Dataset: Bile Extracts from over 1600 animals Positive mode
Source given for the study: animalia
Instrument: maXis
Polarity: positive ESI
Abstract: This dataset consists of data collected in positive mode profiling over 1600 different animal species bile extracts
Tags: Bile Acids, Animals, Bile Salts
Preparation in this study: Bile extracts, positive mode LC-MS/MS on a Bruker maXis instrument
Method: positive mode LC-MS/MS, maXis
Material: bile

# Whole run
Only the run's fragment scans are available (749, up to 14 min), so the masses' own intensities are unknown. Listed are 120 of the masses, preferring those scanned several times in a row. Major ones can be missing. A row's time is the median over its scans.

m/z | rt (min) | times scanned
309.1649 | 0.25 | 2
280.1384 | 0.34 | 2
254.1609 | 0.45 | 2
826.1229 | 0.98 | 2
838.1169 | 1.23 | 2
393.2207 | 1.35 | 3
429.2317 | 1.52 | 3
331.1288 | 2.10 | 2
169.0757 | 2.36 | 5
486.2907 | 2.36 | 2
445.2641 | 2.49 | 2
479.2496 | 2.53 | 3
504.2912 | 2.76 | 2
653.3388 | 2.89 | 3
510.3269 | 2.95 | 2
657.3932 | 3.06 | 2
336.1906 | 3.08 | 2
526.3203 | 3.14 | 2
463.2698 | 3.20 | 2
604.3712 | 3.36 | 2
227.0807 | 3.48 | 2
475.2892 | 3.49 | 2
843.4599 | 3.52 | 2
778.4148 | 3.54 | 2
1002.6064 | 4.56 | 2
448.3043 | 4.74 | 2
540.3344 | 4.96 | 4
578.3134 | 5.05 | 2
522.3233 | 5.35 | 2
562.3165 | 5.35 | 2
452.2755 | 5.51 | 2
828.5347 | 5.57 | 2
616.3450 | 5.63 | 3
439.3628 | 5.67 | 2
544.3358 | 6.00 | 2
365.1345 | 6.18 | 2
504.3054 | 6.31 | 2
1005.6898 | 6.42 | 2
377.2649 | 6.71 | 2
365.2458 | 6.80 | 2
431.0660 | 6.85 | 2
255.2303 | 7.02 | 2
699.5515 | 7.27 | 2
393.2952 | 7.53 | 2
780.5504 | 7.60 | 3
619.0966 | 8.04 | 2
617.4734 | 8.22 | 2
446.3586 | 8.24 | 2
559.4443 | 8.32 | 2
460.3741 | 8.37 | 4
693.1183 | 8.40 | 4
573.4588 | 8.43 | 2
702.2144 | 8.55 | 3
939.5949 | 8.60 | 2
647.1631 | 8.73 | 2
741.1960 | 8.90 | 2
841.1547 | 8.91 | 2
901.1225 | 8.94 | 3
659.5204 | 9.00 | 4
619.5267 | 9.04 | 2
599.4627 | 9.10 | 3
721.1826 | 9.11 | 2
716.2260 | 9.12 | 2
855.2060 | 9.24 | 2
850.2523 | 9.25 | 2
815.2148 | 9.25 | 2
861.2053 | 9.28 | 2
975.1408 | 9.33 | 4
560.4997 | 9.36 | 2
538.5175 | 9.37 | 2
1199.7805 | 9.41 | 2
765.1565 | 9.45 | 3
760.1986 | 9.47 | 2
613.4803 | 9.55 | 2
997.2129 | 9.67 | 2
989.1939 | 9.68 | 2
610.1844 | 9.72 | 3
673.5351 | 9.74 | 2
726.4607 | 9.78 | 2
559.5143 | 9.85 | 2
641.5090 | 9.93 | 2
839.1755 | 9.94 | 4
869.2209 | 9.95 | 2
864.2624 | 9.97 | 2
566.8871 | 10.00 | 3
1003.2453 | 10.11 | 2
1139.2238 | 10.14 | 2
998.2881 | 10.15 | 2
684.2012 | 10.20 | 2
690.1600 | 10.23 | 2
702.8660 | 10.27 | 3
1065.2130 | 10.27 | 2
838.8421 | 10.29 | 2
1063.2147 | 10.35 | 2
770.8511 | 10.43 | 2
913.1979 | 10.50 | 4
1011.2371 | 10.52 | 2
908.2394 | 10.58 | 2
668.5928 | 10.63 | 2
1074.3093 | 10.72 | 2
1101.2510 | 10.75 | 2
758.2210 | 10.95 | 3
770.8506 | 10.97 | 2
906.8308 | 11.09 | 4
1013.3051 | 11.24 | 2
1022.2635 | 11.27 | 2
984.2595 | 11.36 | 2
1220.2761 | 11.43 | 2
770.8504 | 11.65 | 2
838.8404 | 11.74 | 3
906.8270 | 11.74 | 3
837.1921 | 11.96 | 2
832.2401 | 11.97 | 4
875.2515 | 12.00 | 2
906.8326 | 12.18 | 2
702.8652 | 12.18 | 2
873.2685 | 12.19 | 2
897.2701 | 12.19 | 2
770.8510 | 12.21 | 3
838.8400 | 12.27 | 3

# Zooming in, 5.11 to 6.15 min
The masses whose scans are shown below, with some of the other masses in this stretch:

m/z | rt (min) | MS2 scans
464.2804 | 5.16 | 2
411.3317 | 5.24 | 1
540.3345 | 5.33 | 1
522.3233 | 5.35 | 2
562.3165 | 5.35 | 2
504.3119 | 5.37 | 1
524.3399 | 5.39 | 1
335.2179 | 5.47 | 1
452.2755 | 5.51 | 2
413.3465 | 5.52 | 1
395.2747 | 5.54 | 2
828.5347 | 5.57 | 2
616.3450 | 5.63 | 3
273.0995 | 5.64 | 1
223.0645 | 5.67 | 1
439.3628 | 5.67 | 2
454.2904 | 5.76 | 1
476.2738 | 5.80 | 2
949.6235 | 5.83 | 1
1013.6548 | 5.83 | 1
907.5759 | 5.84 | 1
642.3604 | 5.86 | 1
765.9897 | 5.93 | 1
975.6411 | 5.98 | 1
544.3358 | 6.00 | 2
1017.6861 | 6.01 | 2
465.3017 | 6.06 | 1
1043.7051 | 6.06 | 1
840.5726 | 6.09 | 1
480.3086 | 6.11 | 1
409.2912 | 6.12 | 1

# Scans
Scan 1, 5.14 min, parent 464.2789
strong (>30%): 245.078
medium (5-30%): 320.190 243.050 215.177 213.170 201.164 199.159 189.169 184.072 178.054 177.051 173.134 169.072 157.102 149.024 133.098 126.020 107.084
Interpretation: Likely Taurochenodeoxycholic acid, CC(CCC(=O)NCCS(=O)(=O)O)C1CCC2C3C(O)CC4CC(O)CCC4(C)C3CCC12C or a close isomer (C26H45NO6S, [M+H-2H2O]+). A better scan would help confirm this.
Candidates for C26H45NO6S [M+H-2H2O]+, with the chance of each: Taurochenodeoxycholic acid, CC(CCC(=O)NCCS(=O)(=O)O)C1CCC2C3C(O)CC4CC(O)CCC4(C)C3CCC12C: 0.35; Taurodeoxycholic acid, CC(CCC(=O)NCCS(=O)(=O)O)C1CCC2C3CCC4CC(O)CCC4(C)C3CC(O)C12C: 0.07; none of these: 0.58
Fragment ions: 107.084 C8H11+; 126.020 C2H8NO3S+; 149.024 C8H5O3+; 157.102 C12H13+; 201.164 C15H21+; 215.177 C16H23+; 245.078 C14H13O4+; 320.190 C15H30NO4S+

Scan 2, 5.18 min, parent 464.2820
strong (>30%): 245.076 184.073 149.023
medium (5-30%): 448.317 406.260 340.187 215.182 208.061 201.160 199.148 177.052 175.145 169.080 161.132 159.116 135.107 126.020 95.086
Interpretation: By mass alone: 95.086 C7H11+. No confident formula. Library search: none.

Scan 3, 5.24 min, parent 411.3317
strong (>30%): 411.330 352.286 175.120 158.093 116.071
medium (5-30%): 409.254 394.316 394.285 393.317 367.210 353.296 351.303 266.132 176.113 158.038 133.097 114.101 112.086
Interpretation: C22H43N4O3+; most likely C22H42N4O3 as [M+H]+. No structure assigned. Likely class: Carboxylic acids and derivatives.
Fragment ions: 112.086 C5H10N3+; 114.101 C5H12N3+; 116.071 C5H10NO2+; 133.097 C5H13N2O2+; 158.093 C6H12N3O2+; 351.303 C21H39N2O2+ (loss of CH4N2O); 352.286 C21H38NO3+ (loss of CH5N3); 393.317 C22H41N4O2+ (loss of H2O); 411.330 precursor

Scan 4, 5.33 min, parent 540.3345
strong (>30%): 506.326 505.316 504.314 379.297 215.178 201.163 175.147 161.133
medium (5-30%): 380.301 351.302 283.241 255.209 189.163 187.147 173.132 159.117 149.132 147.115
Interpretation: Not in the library, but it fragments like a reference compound (CC(CC(=O)NCCS(=O)(=O)O)C1CCC2C3C(O)CC4CC(O)CCC4(C)C3CCC12C) offset by +54.0470 = +C4H6. (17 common, 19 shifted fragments) Formula C29H49NO6S, [M+H]+. Treat the relationship as a lead only.
Fragment ions: 147.115 C11H15+; 149.132 C11H17+; 159.117 C12H15+; 161.133 C12H17+; 173.132 C13H17+; 175.147 C13H19+; 187.147 C14H19+; 189.163 C14H21+; 201.163 C15H21+; 215.178 C16H23+; 255.209 C19H27+; 283.241 C21H31+; 351.302 C26H39+; 504.314 C29H46NO4S+ (loss of 2 H2O)

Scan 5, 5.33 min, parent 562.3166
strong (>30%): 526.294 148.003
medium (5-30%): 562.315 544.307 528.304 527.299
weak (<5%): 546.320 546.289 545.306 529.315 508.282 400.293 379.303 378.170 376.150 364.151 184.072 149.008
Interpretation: Comes out with scan 4, and the two masses fit one molecule, C29H49NO6S, as [M+H]+ there and [M+Na]+ here. So this ion is probably C29H49NNaO6S+.
Candidates for C29H49NO6S [M+Na]+, with the chance of each: CCC1C(=O)C2C3CCC(C(C)CC(C)C(=O)NCCS(=O)(=O)O)C3(C)CCC2C2(C)CCC(O)CC12: 0.07; CC(C=CCC(C)C1CCC2C3C(O)CC4CC(O)CCC4(C)C3CCC12C)C(=O)NCCS(=O)(=O)O (in silico): 0.06; none of these: 0.87
Fragment ions: 544.307 C29H47NNaO5S+ (loss of H2O); 562.315 precursor

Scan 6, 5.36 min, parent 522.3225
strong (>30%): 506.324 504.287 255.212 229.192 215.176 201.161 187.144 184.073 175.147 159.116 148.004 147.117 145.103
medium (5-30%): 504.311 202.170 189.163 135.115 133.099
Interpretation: Appears at about the same time as scan 4, and together they fit one molecule, C29H49NO6S, as [M+H]+ there and [M+H-H2O]+ here. Going by this scan only: Losses from the precursor: H2O to 504.311. Ranked ion formulas (unconfirmed): C27H49NNaO5S+ 0.14. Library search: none.

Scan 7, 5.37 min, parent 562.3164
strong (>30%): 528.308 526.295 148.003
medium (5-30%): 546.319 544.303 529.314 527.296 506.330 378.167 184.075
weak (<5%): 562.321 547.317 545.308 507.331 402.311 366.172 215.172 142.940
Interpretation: Comes out with scan 4, and the two masses fit one molecule, C29H49NO6S, as [M+H]+ there and [M+Na]+ here. That would make the ion C29H49NNaO6S+.
Fragment ions: 142.940 C2NaO4S+; 378.167 C18H29NNaO4S+; 544.303 C29H47NNaO5S+ (loss of H2O); 562.321 precursor

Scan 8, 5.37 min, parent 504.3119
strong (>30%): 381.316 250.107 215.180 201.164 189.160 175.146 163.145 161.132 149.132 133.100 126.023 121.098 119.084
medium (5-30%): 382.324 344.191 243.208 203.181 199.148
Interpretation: Elutes with scan 4, and the two masses fit one molecule, C29H49NO6S, as [M+H]+ there and [M+H-2H2O]+ here. Going by this scan only: By mass alone: 149.132 C11H17+. No confident formula. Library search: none. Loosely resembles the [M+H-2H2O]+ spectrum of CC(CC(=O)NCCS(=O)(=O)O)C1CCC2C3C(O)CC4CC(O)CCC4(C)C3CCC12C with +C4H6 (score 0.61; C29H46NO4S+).

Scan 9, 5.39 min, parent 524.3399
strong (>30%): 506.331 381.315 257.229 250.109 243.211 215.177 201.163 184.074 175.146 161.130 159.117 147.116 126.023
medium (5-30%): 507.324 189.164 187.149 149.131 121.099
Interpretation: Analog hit: Taurodeoxycholic acid | CC(CCC(=O)NCCS(=O)(=O)O)C1CCC2C3CCC4CC(O)CCC4(C)C3CC(O)C12C | [M+H-H2O]+ | delta +42.0470 | +C3H6. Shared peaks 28, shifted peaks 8. Ion formula C29H50NO5S+. The formula is firmer than the structure.
Fragment ions: 121.099 C9H13+; 126.023 C2H8NO3S+; 147.116 C11H15+; 149.131 C11H17+; 159.117 C12H15+; 161.130 C12H17+; 175.146 C13H19+; 187.149 C14H19+; 189.164 C14H21+; 201.163 C15H21+; 215.177 C16H23+; 257.229 C16H33S+; 506.331 C29H48NO4S+ (loss of H2O)

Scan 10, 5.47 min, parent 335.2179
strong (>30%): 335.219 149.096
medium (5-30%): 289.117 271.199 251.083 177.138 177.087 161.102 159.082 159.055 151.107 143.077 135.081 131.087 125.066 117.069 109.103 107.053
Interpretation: Ion formula probably C20H31O4+. A better scan would help confirm this.

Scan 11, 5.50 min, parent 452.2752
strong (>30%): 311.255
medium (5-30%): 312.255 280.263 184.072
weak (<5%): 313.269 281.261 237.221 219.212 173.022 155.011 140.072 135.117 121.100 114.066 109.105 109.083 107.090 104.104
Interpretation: The ion is C21H43NO7P+. Likely class: Glycerophospholipids.
Fragment ions: 121.100 C9H13+; 135.117 C10H15+; 184.072 C5H15NO4P+; 219.212 C16H27+; 237.221 C16H29O+; 280.263 C18H34NO+; 311.255 C19H35O3+

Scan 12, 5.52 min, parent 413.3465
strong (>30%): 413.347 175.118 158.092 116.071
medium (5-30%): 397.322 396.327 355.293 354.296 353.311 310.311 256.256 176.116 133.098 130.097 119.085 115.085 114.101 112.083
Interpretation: Ion formula probably C22H45N4O3+. A better scan would help confirm this.
Candidates for C22H44N4O3 [M+H]+, with the chance of each: C16:0 N-Acyl Arginine, CCCCCCCCCCCCCCCC(=O)NC(CCCN=C(N)N)C(=O)O: 0.38; none of these: 0.62
Fragment ions: 114.101 C5H12N3+; 115.085 C5H11N2O+; 116.071 C5H10NO2+; 119.085 C9H11+; 130.097 C5H12N3O+; 133.098 C5H13N2O2+; 158.092 C6H12N3O2+; 175.118 C6H15N4O2+; 176.116 C10H14N3+; 310.311 C20H40NO+; 354.296 C21H40NO3+ (loss of CH5N3); 355.293 C20H39N2O3+ (loss of C2H6N2); 413.347 precursor

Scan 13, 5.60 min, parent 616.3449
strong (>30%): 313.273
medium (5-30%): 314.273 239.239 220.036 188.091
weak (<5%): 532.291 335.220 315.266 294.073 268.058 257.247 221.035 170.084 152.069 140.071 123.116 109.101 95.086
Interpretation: The ion is C27H55NO12P+. Likely class: Glycerophospholipids.
Fragment ions: 188.091 C8H14NO4+; 220.036 C7H11NO5P+; 257.247 C16H33O2+; 313.273 C19H37O3+

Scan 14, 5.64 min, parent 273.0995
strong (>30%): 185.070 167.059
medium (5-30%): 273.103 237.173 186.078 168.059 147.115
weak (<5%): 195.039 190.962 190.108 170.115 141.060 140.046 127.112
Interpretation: Tentatively phenyl(9H-pyrido[3,4-b]indol-1-yl)methanone, O=C(c1ccccc1)c1nccc2c1[nH]c1ccccc12 (C18H12N2O, [M+H]+).
Candidates for C18H12N2O [M+H]+, with the chance of each: phenyl(9H-pyrido[3,4-b]indol-1-yl)methanone, O=C(c1ccccc1)c1nccc2c1[nH]c1ccccc12: 0.67; none of these: 0.33
Fragment ions: 167.059 C11H7N2+; 185.070 C11H9N2O+ (loss of C7H4); 273.103 precursor

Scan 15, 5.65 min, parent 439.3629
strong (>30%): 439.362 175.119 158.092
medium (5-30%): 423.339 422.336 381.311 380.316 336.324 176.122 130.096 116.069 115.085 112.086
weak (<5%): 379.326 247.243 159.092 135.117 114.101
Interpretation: C24H47N4O3+; most likely C24H46N4O3 as [M+H]+. No structure assigned. Likely class: Carboxylic acids and derivatives.
Fragment ions: 112.086 C5H10N3+; 114.101 C5H12N3+; 115.085 C5H11N2O+; 116.069 C5H10NO2+; 130.096 C5H12N3O+; 158.092 C6H12N3O2+; 159.092 C10H11N2+; 175.119 C6H15N4O2+; 247.243 C18H31+; 336.324 C22H42NO+; 379.326 C23H43N2O2+ (loss of CH4N2O); 380.316 C23H42NO3+ (loss of CH5N3); 381.311 C22H41N2O3+ (loss of C2H6N2); 422.336 C24H44N3O3+ (loss of NH3); 439.362 precursor

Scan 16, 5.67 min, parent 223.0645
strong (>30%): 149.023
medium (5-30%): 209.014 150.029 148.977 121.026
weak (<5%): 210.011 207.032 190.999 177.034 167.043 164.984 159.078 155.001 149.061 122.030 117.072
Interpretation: Reads as metal adduct ion.

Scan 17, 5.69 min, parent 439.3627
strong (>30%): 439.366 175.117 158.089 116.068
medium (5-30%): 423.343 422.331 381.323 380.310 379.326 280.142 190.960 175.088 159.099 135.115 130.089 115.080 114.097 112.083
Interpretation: Probably FA 18:1 amide of arginine, C24H46N4O3, as [M+H]+. A better scan would help confirm this.
Fragment ions: 135.115 C10H15+; 175.117 C6H15N4O2+; 381.323 C21H41N4O2+ (loss of C3H6O); 439.366 precursor

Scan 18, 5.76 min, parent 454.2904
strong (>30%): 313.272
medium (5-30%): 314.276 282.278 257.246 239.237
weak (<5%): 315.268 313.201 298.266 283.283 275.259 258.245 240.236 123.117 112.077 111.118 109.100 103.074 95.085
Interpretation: LPE 16:0, C21H44NO7P, [M+H]+; lysophosphatidylethanolamine by its class-specific fragments.
Fragment ions: 239.237 C16H31O+; 257.246 C16H33O2+; 282.278 C18H36NO+; 313.272 C19H37O3+

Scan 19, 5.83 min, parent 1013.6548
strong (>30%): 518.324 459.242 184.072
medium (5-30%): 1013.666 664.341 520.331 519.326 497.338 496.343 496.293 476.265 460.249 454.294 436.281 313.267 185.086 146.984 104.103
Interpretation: The ion is C48H100N2NaO14P2+. Likely class: Glycerophospholipids.

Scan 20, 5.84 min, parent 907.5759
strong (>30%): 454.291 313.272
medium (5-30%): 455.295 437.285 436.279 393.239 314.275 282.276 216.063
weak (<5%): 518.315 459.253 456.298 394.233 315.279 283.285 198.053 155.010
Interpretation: Appears at about the same time as scan 18, and together they fit one molecule, C21H44NO7P, as [M+H]+ there and [2M+H]+ here. That would make the ion C42H89N2O14P2+.
Fragment ions: 282.276 C18H36NO+; 313.272 C19H37O3+

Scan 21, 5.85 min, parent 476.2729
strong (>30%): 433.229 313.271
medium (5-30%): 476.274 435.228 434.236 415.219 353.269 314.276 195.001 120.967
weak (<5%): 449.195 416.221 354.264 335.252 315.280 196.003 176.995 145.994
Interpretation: Elutes with scan 18, and together they fit one molecule, C21H44NO7P, as [M+H]+ there and [M+Na]+ here. Level 3: C21H44NO7P | [M+Na]+ | LPE 16:0 or isomer. (lysophosphatidylethanolamine).
Fragment ions: 120.967 C2H2O4P+; 195.001 C3H9NaO6P+; 313.271 C19H37O3+; 335.252 C19H36NaO3+; 415.219 C19H37NaO6P+ (loss of C2H7NO); 433.229 C19H39NaO7P+ (loss of C2H5N); 476.274 precursor

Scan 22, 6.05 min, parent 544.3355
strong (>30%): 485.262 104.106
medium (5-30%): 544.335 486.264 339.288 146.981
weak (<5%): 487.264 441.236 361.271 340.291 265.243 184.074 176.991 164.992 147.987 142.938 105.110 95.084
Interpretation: C26H52NNaO7P+; most likely C26H52NO7P as [M+Na]+. No structure assigned. Likely class: Glycerophospholipids.
Fragment ions: 104.106 C5H14NO+; 146.981 C2H5NaO4P+; 441.236 C21H39NaO6P+; 485.262 C23H43NaO7P+ (loss of C3H9N); 544.335 precursor

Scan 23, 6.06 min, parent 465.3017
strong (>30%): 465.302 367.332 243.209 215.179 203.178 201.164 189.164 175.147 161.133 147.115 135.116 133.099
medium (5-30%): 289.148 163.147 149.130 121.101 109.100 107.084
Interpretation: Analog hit: 5beta-Cholestane-3alpha,7alpha,26-triol | CC(CO)CCCC(C)C1CCC2C3C(O)CC4CC(O)CCC4(C)C3CCC12C | [M+H-2H2O]+ | delta +79.9568 | +O3S. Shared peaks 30, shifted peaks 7. That gives C27H45O4S+. Probably sulfate added; the site is not known. The scaffold is a hypothesis.
Fragment ions: 107.084 C8H11+; 109.100 C8H13+; 121.101 C9H13+; 135.116 C10H15+; 147.115 C11H15+; 161.133 C12H17+; 163.147 C12H19+; 175.147 C13H19+; 189.164 C14H21+; 201.164 C15H21+; 203.178 C15H23+; 215.179 C16H23+; 243.209 C18H27+; 289.148 C14H25O4S+; 465.302 precursor

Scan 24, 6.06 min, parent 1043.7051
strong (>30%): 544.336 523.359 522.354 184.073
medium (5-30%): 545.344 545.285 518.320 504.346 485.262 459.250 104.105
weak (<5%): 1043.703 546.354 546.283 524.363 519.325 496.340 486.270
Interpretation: Elutes with scan 22, and the two masses fit one molecule, C26H52NO7P, as [M+Na]+ there and [2M+H]+ here. The ion is then C52H105N2O14P2+.

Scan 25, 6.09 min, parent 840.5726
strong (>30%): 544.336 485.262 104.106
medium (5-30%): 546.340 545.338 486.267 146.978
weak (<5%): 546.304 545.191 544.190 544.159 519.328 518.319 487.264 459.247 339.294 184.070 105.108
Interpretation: Ion formula probably C42H82NO15+. A better scan would help confirm this.
Fragment ions: 459.247 C30H35O4+; 485.262 C21H41O12+; 518.319 C22H48NO12+; 544.336 C24H50NO12+

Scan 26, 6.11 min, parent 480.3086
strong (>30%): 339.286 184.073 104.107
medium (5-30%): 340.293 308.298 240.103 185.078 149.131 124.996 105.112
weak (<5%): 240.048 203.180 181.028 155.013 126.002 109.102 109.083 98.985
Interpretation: The ion is C23H47NO7P+. Likely class: Glycerophospholipids.
Fragment ions: 104.107 C5H14NO+; 109.102 C8H13+; 149.131 C11H17+; 184.073 C5H15NO4P+; 339.286 C21H39O3+

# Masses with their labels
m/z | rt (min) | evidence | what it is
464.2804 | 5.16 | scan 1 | likely Taurochenodeoxycholic acid or an isomer, C26H45NO6S [M+H-2H2O]+
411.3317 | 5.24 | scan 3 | probably C22H42N4O3 [M+H]+
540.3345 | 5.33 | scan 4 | probably C29H49NO6S [M+H]+
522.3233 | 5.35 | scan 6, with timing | probably [M+H-H2O]+ of the molecule that gives 540.3345 (C29H49NO6S)
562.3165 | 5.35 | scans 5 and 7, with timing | probably [M+Na]+ of the molecule that gives 540.3345 (C29H49NO6S)
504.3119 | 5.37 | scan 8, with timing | probably [M+H-2H2O]+ of the molecule that gives 540.3345 (C29H49NO6S)
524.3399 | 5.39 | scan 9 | C29H50NO5S+
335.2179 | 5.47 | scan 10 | tentatively C20H31O4+
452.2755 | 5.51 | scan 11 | C21H43NO7P+
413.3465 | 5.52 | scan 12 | tentatively C22H45N4O3+
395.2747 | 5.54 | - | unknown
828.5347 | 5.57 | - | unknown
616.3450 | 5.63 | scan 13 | C27H55NO12P+
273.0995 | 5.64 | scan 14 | tentatively phenyl(9H-pyrido[3,4-b]indol-1-yl)methanone, C18H12N2O [M+H]+
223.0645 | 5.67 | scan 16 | probably a metal adduct ion
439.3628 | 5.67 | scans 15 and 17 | likely FA 18:1 amide of arginine, C24H46N4O3 [M+H]+
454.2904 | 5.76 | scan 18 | LPE 16:0, C21H44NO7P [M+H]+
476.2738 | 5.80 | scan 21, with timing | probably [M+Na]+ of the molecule that gives 454.2904 (LPE 16:0)
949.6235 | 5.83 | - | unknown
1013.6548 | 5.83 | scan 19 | C48H100N2NaO14P2+
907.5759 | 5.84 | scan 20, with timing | probably [2M+H]+ of the molecule that gives 454.2904 (LPE 16:0)
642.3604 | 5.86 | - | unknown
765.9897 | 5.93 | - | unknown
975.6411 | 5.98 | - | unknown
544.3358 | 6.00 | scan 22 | probably C26H52NO7P [M+Na]+
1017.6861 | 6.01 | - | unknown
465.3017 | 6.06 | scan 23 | C27H45O4S+
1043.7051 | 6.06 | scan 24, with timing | probably [2M+H]+ of the molecule that gives 544.3358 (C26H52NO7P)
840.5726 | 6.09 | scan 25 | tentatively C42H82NO15+
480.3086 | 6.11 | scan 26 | C23H47NO7P+
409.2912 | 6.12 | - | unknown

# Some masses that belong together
- At 5.33 min, 4 masses probably come from one molecule, C29H49NO6S: 540.3345 [M+H]+, 562.3165 [M+Na]+, 522.3233 [M+H-H2O]+ and 504.3119 [M+H-2H2O]+.
- At 5.76 min, 3 masses probably come from one molecule, LPE 16:0 (C21H44NO7P): 454.2904 [M+H]+, 476.2738 [M+Na]+ and 907.5759 [2M+H]+.
- At 6.00 min, 2 masses probably come from one molecule, C26H52NO7P: 544.3358 [M+Na]+ and 1043.7051 [2M+H]+.